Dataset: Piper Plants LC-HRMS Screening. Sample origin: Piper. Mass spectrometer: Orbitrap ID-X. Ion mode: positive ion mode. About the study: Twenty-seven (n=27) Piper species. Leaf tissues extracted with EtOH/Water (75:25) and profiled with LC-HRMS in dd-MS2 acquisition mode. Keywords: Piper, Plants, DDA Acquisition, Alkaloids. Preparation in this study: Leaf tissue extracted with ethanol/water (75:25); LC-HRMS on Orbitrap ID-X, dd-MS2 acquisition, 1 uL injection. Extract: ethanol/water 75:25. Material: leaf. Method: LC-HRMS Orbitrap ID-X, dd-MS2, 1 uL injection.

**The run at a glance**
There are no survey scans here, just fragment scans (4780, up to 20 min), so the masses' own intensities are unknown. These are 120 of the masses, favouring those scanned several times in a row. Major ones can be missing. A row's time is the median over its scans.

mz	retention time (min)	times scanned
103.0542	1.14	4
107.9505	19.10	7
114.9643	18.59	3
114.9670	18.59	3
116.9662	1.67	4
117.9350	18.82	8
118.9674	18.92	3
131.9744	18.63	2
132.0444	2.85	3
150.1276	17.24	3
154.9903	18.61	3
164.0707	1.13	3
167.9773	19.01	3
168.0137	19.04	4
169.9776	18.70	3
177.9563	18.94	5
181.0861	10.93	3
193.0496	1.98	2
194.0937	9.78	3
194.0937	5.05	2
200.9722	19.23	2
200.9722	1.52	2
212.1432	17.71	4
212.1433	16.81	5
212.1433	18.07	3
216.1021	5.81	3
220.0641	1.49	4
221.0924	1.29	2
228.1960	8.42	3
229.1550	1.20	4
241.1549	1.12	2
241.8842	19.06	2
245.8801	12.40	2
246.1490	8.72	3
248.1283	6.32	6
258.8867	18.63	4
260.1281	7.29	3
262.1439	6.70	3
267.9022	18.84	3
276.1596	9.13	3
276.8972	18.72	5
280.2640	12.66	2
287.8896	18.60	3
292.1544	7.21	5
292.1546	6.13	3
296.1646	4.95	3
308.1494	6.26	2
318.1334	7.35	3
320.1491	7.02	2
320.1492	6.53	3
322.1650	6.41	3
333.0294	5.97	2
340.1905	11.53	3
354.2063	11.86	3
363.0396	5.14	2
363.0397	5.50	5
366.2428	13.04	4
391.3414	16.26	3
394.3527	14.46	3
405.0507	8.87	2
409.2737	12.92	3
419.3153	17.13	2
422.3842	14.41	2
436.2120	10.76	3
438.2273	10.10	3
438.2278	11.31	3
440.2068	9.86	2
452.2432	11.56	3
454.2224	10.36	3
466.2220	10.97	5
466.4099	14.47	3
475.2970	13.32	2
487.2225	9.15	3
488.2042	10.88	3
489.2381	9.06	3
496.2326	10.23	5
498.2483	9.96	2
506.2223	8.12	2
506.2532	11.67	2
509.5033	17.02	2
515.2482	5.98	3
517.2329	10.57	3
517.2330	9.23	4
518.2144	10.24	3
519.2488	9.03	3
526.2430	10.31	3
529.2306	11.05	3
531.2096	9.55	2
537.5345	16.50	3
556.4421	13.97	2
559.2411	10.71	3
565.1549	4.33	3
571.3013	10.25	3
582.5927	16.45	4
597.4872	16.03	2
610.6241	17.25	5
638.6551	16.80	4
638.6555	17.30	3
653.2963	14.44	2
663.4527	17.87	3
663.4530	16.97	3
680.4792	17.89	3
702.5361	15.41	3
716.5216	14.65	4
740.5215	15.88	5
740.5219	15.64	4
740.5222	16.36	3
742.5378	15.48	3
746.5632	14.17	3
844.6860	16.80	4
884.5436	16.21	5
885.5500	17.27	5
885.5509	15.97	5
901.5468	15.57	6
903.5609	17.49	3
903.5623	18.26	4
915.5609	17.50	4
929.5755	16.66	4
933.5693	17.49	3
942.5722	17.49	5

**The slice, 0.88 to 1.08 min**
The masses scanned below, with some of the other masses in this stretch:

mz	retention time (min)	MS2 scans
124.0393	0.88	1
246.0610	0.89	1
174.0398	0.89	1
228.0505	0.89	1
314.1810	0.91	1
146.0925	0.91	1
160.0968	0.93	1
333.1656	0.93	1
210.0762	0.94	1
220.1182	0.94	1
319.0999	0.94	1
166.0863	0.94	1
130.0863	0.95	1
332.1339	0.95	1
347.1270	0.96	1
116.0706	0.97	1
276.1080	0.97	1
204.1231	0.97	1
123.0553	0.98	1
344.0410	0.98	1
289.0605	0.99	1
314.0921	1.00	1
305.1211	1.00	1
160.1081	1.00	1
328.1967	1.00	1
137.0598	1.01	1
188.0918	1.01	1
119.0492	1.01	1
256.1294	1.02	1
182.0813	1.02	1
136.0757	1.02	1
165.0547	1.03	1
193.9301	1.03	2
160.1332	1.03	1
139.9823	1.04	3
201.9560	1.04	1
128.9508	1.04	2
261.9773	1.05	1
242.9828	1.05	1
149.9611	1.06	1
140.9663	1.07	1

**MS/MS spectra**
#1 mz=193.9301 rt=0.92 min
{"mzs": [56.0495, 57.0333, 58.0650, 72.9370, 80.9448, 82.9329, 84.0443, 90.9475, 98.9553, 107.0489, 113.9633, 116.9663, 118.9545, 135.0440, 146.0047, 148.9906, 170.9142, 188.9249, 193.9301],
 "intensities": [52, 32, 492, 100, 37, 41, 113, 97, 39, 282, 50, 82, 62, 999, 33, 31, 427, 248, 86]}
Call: No confident match or formula.

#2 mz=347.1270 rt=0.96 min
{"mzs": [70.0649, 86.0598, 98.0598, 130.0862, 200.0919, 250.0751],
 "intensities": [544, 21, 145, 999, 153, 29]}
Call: Candidate ion formulas, none certain: C14H23N2O6S+, score 0.60. Top candidate: [M+H]+ of C14H22N2O6S. Under C14H23N2O6S+: peaks explained: 200.0919 C9H14NO4+, 130.0862 C6H12NO2+, 98.0598 C5H8NO+, 70.0649 C4H8N+.

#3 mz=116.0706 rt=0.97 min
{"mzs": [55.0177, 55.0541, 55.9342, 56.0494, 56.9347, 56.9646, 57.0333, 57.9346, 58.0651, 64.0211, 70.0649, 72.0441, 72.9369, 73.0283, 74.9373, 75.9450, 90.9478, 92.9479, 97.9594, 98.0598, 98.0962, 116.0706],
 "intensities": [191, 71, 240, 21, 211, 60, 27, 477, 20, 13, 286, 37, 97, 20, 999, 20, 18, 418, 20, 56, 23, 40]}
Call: The ion is C5H10NO2+. Much of the strong signal is not assigned to this ion.

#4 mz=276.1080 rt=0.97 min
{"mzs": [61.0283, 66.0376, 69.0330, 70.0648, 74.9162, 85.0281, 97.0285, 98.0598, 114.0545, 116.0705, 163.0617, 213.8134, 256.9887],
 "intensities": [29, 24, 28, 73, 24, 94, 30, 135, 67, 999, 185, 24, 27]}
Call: Ion formula probably C11H18NO7+. Estimated probability 0.84.
Annotated peaks:
- 70.0648 C4H8N+
- 85.0281 C4H5O2+
- 98.0598 C5H8NO+
- 114.0545 C5H8NO2+
- 116.0705 C5H10NO2+
- 163.0617 C9H9NO2+•

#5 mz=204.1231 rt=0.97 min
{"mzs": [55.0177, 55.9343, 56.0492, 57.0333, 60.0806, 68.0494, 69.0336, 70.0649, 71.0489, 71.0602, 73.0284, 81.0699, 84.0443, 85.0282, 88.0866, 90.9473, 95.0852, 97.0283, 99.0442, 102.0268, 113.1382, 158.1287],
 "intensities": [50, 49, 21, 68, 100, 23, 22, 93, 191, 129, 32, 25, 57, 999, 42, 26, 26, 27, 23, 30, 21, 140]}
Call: Ion formula probably C9H18NO4+. Another ion of the same compound would help confirm this. Estimated probability 0.84.
Annotated peaks:
- 55.0177 C3H3O+
- 57.0333 C3H5O+
- 60.0806 C3H10N+
- 70.0649 C4H8N+
- 71.0489 C4H7O+
- 84.0443 C4H6NO+
- 85.0282 C4H5O2+

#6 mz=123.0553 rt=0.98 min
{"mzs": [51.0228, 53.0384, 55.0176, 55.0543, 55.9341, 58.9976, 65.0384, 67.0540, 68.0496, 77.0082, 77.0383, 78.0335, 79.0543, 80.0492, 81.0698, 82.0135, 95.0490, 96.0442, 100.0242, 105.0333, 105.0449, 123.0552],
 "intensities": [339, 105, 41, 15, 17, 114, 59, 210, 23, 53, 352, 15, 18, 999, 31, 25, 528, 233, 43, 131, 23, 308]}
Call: [M+H]+ of C6H6N2O, probably Nicotinamide, NC(=O)c1cccnc1. Estimated probability 0.80.
Structure candidates for C6H6N2O [M+H]+, most likely first:
- Nicotinamide, NC(=O)c1cccnc1 (80%)
- 2-(isocyanatomethyl)-1H-pyrrole, O=C=NCc1ccc[nH]1 (6%)
- none of these (14%)
Annotated peaks:
- 51.0228 C4H3+ (loss of C2H4N2O)
- 53.0384 C4H5+ (loss of C2H2N2O)
- 55.0176 C3H3O+ (loss of C3H4N2)
- 65.0384 C5H5+ (loss of CH2N2O)
- 67.0540 C5H7+ (loss of CN2O)
- 80.0492 C5H6N+ (loss of HNCO)
- 96.0442 C5H6NO+ (loss of HCN)
- 123.0552 C6H7N2O+ precursor

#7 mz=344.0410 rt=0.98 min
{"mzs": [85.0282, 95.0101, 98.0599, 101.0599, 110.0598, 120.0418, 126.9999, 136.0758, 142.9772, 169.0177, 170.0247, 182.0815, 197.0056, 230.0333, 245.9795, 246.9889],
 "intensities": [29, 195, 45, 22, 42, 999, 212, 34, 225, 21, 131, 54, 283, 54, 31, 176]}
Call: Candidate ion formulas, none certain: C11H15NNaO8S+, score 0.45.

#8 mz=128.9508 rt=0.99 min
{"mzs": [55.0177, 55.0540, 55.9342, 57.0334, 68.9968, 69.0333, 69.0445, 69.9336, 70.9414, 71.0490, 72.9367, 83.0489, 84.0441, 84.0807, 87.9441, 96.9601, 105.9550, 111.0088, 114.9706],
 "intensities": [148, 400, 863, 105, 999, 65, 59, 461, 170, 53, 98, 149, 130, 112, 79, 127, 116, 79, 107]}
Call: Reads as inorganic or metal-containing ion. Estimated probability 0.80.

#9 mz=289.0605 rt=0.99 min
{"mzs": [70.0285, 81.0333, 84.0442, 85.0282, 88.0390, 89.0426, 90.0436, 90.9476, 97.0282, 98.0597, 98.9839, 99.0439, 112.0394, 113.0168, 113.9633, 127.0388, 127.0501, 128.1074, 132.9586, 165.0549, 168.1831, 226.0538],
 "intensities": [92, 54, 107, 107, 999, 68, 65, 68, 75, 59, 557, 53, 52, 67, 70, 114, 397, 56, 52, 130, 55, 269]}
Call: Low-mass fragments fit 127.0501 C5H7N2O2+, 112.0394 C5H6NO2+, 99.0439 C5H7O2+, 98.0597 C5H8NO+, 97.0282 C5H5O2+, 88.0390 C3H6NO2+, 85.0282 C4H5O2+, 84.0442 C4H6NO+, 81.0333 C5H5O+, 70.0285 C3H4NO+.

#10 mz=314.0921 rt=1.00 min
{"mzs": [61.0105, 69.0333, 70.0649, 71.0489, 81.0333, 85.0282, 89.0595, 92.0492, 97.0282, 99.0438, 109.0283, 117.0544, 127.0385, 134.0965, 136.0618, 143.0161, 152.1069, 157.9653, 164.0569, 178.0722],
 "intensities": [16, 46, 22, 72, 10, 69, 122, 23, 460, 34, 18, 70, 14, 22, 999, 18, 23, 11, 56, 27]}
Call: [M+H]+ of C11H15N5O4S; a weak lead is 5'-Deoxy-5'-(methylsulfinyl)adenosine, C[S+]([O-])CC1OC(n2cnc3c(N)ncnc32)C(O)C1O or something close to it. Estimated probability 0.61.
Structure candidates for C11H15N5O4S [M+H]+, most likely first:
- 5'-Deoxy-5'-(methylsulfinyl)adenosine, C[S+]([O-])CC1OC(n2cnc3c(N)ncnc32)C(O)C1O (18%)
- none of these (82%)
Annotated peaks:
- 69.0333 C4H5O+
- 71.0489 C4H7O+
- 85.0282 C4H5O2+
- 89.0595 C4H9O2+
- 97.0282 C5H5O2+
- 117.0544 C5H9O3+
- 136.0618 C5H6N5+
- 164.0569 C6H6N5O+

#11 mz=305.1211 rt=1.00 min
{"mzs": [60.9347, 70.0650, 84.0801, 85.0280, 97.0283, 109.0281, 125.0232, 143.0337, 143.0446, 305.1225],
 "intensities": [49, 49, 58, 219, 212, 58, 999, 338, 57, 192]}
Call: Low-mass fragments fit 143.0446 C5H7N2O3+, 143.0337 C6H7O4+, 125.0232 C6H5O3+, 109.0281 C6H5O2+, 97.0283 C5H5O2+, 85.0280 C4H5O2+, 84.0801 C5H10N+. Candidate ion formulas, none certain: C11H22NaO8+, score 0.16.

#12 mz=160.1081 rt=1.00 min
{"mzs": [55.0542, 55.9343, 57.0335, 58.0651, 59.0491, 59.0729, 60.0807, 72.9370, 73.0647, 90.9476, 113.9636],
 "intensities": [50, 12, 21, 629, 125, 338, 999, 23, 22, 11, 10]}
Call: The ion is C6H14N3O2+. Estimated probability 0.99.
Annotated peaks:
- 55.0542 C4H7+
- 58.0651 C3H8N+
- 59.0491 C3H7O+
- 60.0807 C3H10N+

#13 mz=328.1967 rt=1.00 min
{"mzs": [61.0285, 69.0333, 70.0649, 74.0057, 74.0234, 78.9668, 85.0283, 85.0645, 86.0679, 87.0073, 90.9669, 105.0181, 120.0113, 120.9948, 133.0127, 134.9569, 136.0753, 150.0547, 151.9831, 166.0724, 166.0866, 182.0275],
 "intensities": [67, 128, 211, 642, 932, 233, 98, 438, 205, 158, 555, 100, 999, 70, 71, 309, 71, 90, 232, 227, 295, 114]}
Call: Low-mass fragments fit 166.0724 C6H8N5O+, 105.0181 C3H5O4+, 87.0073 C3H3O3+, 85.0645 C5H9O+, 85.0283 C4H5O2+, 74.0234 C2H4NO2+, 70.0649 C4H8N+, 69.0333 C4H5O+, 61.0285 C2H5O2+.

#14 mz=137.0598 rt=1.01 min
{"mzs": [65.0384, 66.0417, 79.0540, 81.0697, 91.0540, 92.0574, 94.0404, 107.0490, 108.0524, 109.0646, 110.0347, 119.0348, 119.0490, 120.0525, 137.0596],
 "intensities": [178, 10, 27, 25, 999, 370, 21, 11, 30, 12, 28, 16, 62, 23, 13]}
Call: Ion C8H9O2+, likely [M+H]+ of C8H8O2; structure open. Estimated probability 0.81.
Structure candidates for C8H8O2 [M+H]+, most likely first:
- 3,4-Dihydroxystyrene, C=Cc1ccc(O)c(O)c1 (13%)
- 2-hydroxy-3-methylcyclohepta-2,4,6-trien-1-one, Cc1ccccc(=O)c1O (4%)
- 2'-Hydroxyacetophenone, CC(=O)c1ccccc1O (3%)
- Phenylacetic acid, O=C(O)Cc1ccccc1 (3%)
- none of these (77%)
Annotated peaks:
- 65.0384 C5H5+ (loss of C3H4O2)
- 91.0540 C7H7+ (loss of CH2O2)
- 119.0490 C8H7O+ (loss of H2O)
- 137.0596 C8H9O2+ precursor

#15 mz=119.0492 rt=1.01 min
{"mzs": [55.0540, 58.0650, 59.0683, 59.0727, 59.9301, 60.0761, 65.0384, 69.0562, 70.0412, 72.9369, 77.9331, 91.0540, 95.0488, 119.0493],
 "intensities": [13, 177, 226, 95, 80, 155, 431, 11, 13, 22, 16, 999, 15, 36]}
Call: The ion is C8H7O+. Estimated probability 0.99.
Annotated peaks:
- 65.0384 C5H5+ (loss of C3H2O)
- 91.0540 C7H7+ (loss of CO)
- 119.0493 C8H7O+ precursor

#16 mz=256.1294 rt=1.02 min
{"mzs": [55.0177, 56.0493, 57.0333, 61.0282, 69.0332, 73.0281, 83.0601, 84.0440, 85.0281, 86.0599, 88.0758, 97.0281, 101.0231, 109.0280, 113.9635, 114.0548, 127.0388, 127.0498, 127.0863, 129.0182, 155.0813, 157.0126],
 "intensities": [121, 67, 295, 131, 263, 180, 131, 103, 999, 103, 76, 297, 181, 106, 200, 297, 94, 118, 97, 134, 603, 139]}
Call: Ion formula probably C11H18N3O4+. Estimated probability 0.53.
Annotated peaks:
- 55.0177 C3H3O+
- 56.0493 C3H6N+
- 57.0333 C3H5O+
- 61.0282 C2H5O2+
- 69.0332 C4H5O+
- 73.0281 C3H5O2+
- 83.0601 C4H7N2+
- 84.0440 C4H6NO+
- 85.0281 C4H5O2+
- 86.0599 C4H8NO+
- 88.0758 C4H10NO+
- 97.0281 C5H5O2+
- 101.0231 C4H5O3+
- 109.0280 C6H5O2+
- 114.0548 C5H8NO2+
- 127.0388 C6H7O3+
- 127.0498 C5H7N2O2+
- 127.0863 C6H11N2O+
- 129.0182 C5H5O4+
- 155.0813 C7H11N2O2+

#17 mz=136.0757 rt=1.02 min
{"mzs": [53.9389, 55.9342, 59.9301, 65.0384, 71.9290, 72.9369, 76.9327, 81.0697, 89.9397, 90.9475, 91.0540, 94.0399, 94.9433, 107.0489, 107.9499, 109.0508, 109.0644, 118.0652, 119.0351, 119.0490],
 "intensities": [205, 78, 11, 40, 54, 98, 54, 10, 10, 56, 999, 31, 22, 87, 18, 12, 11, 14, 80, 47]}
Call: The ion is C8H10NO+. Possibly formed in the source. Estimated probability 0.99.
Annotated peaks:
- 65.0384 C5H5+ (loss of C3H5NO)
- 91.0540 C7H7+ (loss of CH3NO)
- 107.0489 C7H7O+ (loss of CH3N)
- 119.0490 C8H7O+ (loss of NH3)

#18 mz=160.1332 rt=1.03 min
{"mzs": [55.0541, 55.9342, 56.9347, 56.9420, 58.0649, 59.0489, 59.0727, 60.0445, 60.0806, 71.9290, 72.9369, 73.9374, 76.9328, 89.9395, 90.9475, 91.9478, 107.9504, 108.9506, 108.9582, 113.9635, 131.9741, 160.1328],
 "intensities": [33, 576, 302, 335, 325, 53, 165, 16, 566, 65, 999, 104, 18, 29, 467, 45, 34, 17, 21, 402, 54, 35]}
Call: Ion formula probably C8H18NO2+. Much of the strong signal is not assigned to this ion.

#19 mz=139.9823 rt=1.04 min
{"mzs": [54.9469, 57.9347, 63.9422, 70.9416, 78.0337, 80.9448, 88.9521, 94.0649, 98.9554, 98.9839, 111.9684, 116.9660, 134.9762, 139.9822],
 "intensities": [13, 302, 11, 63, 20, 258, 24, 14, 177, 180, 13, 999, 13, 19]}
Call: Reads as inorganic or metal-containing ion. Estimated probability 0.80.

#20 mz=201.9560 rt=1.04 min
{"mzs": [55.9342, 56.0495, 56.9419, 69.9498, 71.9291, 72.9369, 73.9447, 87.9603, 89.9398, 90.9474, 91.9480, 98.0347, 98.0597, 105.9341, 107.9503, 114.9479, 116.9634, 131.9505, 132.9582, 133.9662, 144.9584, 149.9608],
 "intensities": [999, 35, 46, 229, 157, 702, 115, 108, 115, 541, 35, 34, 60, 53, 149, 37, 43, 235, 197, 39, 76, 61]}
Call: Reads as inorganic or metal-containing ion. Estimated probability 0.80.

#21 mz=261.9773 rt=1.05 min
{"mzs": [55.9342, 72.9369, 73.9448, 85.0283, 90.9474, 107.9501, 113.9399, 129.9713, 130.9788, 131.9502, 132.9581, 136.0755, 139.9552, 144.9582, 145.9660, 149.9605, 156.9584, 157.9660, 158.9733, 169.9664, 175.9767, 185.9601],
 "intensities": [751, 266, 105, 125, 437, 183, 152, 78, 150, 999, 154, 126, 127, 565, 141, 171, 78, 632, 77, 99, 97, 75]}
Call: Reads as inorganic or metal-containing ion. Estimated probability 0.80.

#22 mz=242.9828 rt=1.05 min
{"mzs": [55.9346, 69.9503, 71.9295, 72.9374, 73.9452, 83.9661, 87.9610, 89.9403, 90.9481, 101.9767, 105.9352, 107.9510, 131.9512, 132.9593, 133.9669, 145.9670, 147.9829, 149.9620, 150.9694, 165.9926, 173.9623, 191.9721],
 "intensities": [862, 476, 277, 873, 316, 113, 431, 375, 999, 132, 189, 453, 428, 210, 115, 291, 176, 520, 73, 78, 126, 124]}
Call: Reads as inorganic or metal-containing ion. Estimated probability 0.80.

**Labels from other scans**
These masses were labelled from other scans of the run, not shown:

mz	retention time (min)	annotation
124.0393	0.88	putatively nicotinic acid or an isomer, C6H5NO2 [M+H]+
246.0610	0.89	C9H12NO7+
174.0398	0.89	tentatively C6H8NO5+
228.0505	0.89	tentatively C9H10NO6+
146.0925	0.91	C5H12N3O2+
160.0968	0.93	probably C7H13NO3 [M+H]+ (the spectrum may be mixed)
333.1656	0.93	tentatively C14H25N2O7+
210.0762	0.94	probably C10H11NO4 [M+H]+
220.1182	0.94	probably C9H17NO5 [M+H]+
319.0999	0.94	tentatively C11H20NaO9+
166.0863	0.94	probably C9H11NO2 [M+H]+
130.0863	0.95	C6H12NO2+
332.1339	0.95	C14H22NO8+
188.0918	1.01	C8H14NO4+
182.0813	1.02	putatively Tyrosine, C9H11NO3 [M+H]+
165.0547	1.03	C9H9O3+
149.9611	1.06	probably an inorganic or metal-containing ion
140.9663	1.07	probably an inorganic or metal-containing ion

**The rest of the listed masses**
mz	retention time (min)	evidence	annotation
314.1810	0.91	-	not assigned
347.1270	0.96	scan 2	not assigned
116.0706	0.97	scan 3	probably C5H10NO2+ (the spectrum may be mixed)
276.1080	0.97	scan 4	tentatively C11H18NO7+
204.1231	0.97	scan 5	tentatively C9H18NO4+
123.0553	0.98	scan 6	likely Nicotinamide, C6H6N2O [M+H]+
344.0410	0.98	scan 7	not assigned
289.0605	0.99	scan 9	not assigned
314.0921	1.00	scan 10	tentatively 5'-Deoxy-5'-(methylsulfinyl)adenosine or an isomer, C11H15N5O4S [M+H]+
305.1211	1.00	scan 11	not assigned
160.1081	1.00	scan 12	C6H14N3O2+
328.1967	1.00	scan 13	not assigned
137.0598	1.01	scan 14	probably C8H8O2 [M+H]+
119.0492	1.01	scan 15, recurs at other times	C8H7O+ (perhaps background, or a peak's tail)
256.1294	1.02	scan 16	tentatively C11H18N3O4+
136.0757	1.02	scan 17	C8H10NO+
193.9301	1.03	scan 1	not assigned
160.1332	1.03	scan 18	tentatively C8H18NO2+ (the spectrum may be mixed)
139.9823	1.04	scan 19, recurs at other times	probably an inorganic or metal-containing ion (perhaps background, or a peak's tail)
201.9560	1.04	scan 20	probably an inorganic or metal-containing ion
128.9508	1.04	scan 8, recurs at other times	probably an inorganic or metal-containing ion (perhaps background, or a peak's tail)
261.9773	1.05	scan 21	probably an inorganic or metal-containing ion
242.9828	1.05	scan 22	probably an inorganic or metal-containing ion